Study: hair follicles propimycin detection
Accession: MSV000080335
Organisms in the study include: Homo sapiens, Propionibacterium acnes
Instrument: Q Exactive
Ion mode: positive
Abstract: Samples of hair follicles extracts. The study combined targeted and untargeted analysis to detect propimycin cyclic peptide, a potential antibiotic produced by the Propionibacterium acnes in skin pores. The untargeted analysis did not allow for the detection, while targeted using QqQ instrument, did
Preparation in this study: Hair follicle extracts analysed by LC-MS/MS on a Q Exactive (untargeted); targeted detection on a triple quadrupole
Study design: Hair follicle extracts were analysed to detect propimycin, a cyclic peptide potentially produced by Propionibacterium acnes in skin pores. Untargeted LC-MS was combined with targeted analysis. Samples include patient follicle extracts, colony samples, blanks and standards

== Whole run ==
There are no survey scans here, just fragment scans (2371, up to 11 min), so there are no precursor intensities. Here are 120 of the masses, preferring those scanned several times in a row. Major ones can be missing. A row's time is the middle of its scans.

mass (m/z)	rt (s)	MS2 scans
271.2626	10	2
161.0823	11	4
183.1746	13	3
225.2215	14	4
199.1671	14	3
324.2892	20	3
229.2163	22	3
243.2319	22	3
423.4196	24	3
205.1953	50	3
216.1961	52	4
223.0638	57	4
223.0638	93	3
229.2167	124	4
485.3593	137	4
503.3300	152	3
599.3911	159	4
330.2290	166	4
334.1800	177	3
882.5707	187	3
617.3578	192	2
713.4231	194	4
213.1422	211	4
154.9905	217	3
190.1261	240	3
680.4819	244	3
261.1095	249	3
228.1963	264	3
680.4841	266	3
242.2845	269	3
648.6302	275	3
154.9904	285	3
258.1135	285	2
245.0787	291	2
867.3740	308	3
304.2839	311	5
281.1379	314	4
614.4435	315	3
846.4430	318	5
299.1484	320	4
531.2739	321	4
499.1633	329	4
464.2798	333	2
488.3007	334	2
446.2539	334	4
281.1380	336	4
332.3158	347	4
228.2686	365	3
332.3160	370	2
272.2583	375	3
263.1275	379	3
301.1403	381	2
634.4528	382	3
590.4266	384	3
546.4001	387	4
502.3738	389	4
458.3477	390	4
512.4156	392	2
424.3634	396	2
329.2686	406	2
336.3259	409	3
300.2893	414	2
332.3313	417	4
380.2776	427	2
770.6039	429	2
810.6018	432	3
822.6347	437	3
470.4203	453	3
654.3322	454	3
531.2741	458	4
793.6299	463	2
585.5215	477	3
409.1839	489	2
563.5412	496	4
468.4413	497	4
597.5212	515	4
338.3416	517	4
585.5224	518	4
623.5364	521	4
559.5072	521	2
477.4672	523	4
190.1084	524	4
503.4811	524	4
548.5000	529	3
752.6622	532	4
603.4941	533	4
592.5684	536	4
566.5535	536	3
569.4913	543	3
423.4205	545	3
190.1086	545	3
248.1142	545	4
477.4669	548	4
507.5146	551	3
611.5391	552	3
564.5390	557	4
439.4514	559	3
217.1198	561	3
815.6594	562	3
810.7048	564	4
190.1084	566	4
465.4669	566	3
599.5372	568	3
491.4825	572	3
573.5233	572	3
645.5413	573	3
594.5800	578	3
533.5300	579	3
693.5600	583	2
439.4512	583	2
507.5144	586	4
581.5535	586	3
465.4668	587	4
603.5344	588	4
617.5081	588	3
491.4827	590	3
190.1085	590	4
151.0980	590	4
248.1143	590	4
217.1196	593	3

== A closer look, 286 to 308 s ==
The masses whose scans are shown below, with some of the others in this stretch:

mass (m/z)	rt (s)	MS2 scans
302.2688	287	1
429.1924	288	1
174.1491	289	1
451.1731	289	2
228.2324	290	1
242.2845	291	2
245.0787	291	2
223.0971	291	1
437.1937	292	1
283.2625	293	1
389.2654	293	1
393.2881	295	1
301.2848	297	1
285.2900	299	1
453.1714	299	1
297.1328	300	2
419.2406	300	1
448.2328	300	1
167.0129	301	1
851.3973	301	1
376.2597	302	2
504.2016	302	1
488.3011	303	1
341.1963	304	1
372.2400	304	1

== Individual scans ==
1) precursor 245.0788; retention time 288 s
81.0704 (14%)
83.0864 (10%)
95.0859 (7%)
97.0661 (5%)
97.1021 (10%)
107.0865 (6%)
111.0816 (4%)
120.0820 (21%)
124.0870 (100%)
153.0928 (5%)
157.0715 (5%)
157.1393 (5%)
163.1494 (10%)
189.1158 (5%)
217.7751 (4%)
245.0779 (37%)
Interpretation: Small ions: 107.0865 C8H11+, 95.0859 C7H11+, 83.0864 C6H11+, 81.0704 C6H9+. No formula scored well. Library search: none.

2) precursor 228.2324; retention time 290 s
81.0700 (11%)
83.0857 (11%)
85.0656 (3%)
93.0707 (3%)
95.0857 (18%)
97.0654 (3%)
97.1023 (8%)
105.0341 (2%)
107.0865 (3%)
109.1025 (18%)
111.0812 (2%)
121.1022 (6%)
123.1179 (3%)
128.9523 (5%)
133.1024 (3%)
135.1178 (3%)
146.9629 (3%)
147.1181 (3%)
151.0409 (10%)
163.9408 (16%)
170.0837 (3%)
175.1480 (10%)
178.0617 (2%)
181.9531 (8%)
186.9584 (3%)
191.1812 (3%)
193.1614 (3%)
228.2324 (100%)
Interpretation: Composition C14H30NO+; not identified further. This scan alone may not settle the call.

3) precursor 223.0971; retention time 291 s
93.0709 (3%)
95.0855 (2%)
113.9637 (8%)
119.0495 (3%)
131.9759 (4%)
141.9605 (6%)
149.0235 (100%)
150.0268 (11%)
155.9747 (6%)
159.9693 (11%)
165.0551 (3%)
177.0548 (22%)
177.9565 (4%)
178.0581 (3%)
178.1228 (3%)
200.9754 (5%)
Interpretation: Likely Diethyl phthalate, CCOC(=O)c1ccccc1C(=O)OCC (C12H14O4, [M+H]+). Class: Benzene and substituted derivatives.
Candidates for C12H14O4 [M+H]+, with the chance of each: 90% Diethyl phthalate, CCOC(=O)c1ccccc1C(=O)OCC | 10% not listed
Annotated peaks: 149.0235: C8H5O3+ loss of C4H10O | 177.0548: C10H9O3+ loss of C2H6O

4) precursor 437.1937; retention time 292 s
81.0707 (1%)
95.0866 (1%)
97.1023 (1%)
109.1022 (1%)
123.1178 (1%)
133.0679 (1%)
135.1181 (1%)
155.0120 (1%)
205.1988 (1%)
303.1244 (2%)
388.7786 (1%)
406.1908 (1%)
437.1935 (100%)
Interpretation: Ion formula probably C26H29O6+. May be an in-source fragment.
Annotated peaks: 81.0707: C6H9+ | 95.0866: C7H11+ | 109.1022: C8H13+ | 303.1244: C17H19O5+ loss of C9H10O | 437.1935: C26H29O6+ precursor

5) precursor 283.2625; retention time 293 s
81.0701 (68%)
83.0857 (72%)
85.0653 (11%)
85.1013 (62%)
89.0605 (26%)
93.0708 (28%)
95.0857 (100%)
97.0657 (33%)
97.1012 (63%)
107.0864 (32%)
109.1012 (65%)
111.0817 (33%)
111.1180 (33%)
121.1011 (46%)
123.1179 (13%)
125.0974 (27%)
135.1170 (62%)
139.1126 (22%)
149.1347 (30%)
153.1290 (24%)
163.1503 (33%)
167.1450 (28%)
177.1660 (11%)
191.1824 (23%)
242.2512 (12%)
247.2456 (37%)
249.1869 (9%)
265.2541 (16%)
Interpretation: Likely formula C18H34O2 ([M+H]+, ion C18H35O2+). Class: Fatty Acyls.
Annotated peaks: 81.0701: C6H9+ | 83.0857: C6H11+ | 85.0653: C5H9O+ loss of C13H26O | 85.1013: C6H13+ loss of C12H22O2 | 93.0708: C7H9+ | 95.0857: C7H11+ loss of C11H24O2 | 97.0657: C6H9O+ loss of C12H26O | 97.1012: C7H13+ loss of C11H22O2 | 107.0864: C8H11+ | 109.1012: C8H13+ loss of C10H22O2 | 139.1126: C9H15O+ loss of C9H20O | 265.2541: C18H33O+ loss of H2O

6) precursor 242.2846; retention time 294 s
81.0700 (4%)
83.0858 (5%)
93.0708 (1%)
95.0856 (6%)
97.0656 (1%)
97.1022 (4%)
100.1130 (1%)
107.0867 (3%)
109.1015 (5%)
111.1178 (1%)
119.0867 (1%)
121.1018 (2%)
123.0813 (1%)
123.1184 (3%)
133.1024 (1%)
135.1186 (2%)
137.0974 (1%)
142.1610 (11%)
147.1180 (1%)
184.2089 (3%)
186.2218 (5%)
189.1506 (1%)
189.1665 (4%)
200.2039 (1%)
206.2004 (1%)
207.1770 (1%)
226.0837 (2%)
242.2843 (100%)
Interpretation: Composition C16H36N+; not identified further. This scan alone may not settle the call.

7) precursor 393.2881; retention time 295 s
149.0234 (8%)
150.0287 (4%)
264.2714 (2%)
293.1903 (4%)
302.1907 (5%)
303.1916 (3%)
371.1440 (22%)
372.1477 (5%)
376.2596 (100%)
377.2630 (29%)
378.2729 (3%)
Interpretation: Ion formula probably C21H37N4O3+.
Candidates for C21H33N3O3 [M+NH4]+, with the chance of each: 25% CC(C)(C)C(=O)Nc1cc(NC(=O)C(C)(C)C)cc(NC(=O)C(C)(C)C)c1 | 75% not listed
Annotated peaks: 149.0234: C8H5O3+ | 376.2596: C21H34N3O3+ loss of NH3

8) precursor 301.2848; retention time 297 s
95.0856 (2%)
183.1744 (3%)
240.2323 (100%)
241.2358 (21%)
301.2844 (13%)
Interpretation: [M+H]+ of C17H36N2O2; probably lauramidopropyl dimethylamine oxide, CCCCCCCCCCCC(=O)NCCC[N+](C)(C)[O-] or a near isomer. Class: Fatty Acyls.
Annotated peaks: 240.2323: C15H30NO+ loss of C2H7NO | 301.2844: C17H37N2O2+ precursor

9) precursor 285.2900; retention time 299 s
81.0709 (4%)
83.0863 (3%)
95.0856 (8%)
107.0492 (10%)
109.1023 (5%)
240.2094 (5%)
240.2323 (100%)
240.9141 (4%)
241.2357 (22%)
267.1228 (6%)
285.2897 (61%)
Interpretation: [M+H]+ of C17H36N2O; probably N-[3-(Dimethylamino)propyl]dodecanamide, CCCCCCCCCCCC(=O)NCCCN(C)C or a near isomer. Class: Fatty Acyls.
Annotated peaks: 81.0709: C6H9+ | 95.0856: C7H11+ | 240.2323: C15H30NO+ loss of C2H7N | 285.2897: C17H37N2O+ precursor

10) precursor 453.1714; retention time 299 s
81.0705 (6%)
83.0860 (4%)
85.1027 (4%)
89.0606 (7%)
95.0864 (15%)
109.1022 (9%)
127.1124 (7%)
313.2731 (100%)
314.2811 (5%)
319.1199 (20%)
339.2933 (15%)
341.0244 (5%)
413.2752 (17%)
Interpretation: Small ions: 127.1124 C8H15O+, 109.1022 C8H13+, 95.0864 C7H11+, 89.0606 C4H9O2+, 81.0705 C6H9+. No formula scored well. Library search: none.

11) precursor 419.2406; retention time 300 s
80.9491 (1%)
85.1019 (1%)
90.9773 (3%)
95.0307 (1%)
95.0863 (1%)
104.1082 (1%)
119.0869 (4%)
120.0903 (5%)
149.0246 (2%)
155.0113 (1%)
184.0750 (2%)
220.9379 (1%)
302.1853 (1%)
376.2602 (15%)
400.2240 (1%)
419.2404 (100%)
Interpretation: Ion formula probably C22H36NaO6+. This ion alone may not settle the call.

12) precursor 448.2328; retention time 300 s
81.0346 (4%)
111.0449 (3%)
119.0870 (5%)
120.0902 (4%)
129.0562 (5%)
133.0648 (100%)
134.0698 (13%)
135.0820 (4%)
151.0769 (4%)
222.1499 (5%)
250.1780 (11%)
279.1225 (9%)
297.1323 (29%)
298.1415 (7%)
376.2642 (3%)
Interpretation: Likely formula C24H30O7 ([M+NH4]+, ion C24H34NO7+). Class: Benzene and substituted derivatives.
Annotated peaks: 133.0648: C9H9O+ | 222.1499: C13H20NO2+ | 279.1225: C15H19O5+ loss of C9H15NO2 | 297.1323: C15H21O6+ loss of C9H13NO

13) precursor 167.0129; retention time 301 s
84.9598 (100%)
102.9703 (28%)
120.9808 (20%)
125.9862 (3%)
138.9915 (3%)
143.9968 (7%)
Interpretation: Likely inorganic or metal-containing ion.

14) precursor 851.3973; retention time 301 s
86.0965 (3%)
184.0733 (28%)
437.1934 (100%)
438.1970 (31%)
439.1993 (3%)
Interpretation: Ion formula probably C48H60NaO12+.

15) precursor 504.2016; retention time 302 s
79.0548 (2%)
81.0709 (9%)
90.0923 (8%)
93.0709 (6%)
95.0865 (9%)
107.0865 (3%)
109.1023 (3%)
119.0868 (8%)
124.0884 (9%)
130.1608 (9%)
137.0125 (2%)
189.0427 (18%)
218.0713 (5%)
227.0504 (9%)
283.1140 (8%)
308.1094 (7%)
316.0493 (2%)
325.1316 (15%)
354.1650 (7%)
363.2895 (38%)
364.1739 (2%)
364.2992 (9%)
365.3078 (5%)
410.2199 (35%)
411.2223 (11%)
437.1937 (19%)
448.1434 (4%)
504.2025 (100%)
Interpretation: Small ions: 107.0865 C8H11+, 95.0865 C7H11+, 93.0709 C7H9+, 90.0923 C4H12NO+, 81.0709 C6H9+, 79.0548 C6H7+. No formula scored well. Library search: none.

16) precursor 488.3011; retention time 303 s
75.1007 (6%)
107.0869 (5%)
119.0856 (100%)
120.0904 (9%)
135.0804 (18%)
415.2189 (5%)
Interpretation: Ion formula probably C28H42NO6+. This scan alone may not settle the call.
Annotated peaks: 119.0856: C9H11+ | 135.0804: C9H11O+

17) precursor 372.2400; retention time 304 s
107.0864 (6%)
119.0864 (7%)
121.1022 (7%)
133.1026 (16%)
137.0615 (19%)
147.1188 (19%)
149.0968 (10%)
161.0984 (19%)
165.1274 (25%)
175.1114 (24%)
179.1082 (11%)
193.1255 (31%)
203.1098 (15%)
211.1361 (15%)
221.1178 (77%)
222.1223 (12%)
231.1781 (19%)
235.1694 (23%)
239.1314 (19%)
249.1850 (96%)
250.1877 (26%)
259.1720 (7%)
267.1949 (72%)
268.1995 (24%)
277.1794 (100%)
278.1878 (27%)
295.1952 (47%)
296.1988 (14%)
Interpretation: Small ions: 149.0968 C10H13O+, 119.0864 C9H11+, 107.0864 C8H11+. No formula scored well. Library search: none.

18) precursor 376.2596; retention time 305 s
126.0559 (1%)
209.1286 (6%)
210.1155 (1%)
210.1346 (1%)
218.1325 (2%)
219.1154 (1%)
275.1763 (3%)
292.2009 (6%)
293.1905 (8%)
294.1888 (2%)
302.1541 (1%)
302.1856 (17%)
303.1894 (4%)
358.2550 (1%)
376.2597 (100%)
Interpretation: Tentatively CC(C)(C)C(=O)Nc1cc(NC(=O)C(C)(C)C)cc(NC(=O)C(C)(C)C)c1 (C21H33N3O3, [M+H]+). Class: Benzene and substituted derivatives.
Candidates for C21H33N3O3 [M+H]+, with the chance of each: 69% CC(C)(C)C(=O)Nc1cc(NC(=O)C(C)(C)C)cc(NC(=O)C(C)(C)C)c1 | 31% not listed
Annotated peaks: 209.1286: C11H17N2O2+ loss of C10H17NO | 275.1763: C16H23N2O2+ loss of C5H11NO | 292.2009: C16H26N3O2+ loss of C5H8O | 302.1856: C17H24N3O2+ loss of C4H10O | 376.2597: C21H34N3O3+ precursor

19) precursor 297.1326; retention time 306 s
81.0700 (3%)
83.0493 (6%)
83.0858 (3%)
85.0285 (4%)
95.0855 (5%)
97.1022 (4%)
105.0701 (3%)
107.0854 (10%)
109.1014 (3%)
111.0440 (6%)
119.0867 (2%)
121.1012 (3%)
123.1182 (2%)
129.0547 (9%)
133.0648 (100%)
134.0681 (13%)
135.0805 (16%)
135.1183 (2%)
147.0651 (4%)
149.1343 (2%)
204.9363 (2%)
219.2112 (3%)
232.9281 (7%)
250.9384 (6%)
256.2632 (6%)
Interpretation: Ion formula probably C15H21O6+.
Annotated peaks: 83.0493: C5H7O+ | 95.0855: C7H11+ | 97.1022: C7H13+ | 107.0854: C8H11+ loss of C7H10O6 | 111.0440: C6H7O2+ loss of C9H14O4 | 129.0547: C6H9O3+ loss of C9H12O3 | 133.0648: C9H9O+ loss of C6H12O5 | 135.0805: C9H11O+ loss of C6H10O5

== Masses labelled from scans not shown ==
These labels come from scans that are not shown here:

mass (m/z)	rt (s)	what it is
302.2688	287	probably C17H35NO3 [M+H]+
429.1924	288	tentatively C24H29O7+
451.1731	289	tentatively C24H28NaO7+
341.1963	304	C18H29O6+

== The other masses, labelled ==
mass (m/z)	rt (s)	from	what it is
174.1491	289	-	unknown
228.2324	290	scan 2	probably C14H30NO+
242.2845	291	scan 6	probably C16H36N+
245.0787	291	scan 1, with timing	probably [M+Na]+ of the molecule that gives 223.0971 (likely Diethyl phthalate), usually a lab contaminant
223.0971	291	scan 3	likely Diethyl phthalate, C12H14O4 [M+H]+, usually a lab contaminant
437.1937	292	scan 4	tentatively C26H29O6+
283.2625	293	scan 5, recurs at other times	probably C18H34O2 [M+H]+ (perhaps background, or a peak's tail)
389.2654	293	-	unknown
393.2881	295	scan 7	tentatively C21H37N4O3+
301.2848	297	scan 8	likely lauramidopropyl dimethylamine oxide or an isomer, C17H36N2O2 [M+H]+, usually a lab contaminant
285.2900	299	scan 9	likely N-[3-(Dimethylamino)propyl]dodecanamide or an isomer, C17H36N2O [M+H]+, usually a lab contaminant
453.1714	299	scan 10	unknown
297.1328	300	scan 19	tentatively C15H21O6+
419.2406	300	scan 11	tentatively C22H36NaO6+
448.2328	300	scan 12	probably C24H30O7 [M+NH4]+
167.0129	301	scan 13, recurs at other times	probably an inorganic or metal-containing ion (perhaps background, or a peak's tail)
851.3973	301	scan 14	tentatively C48H60NaO12+
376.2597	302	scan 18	tentatively CC(C)(C)C(=O)Nc1cc(NC(=O)C(C)(C)C)cc(NC(=O)C(C)(C)C)c1, C21H33N3O3 [M+H]+, usually a lab contaminant
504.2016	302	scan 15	unknown
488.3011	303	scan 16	tentatively C28H42NO6+
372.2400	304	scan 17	unknown

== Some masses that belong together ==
- At 291 s, 2 masses probably come from one molecule, likely Diethyl phthalate (C12H14O4), usually a lab contaminant: 223.0971 [M+H]+ and 245.0787 [M+Na]+.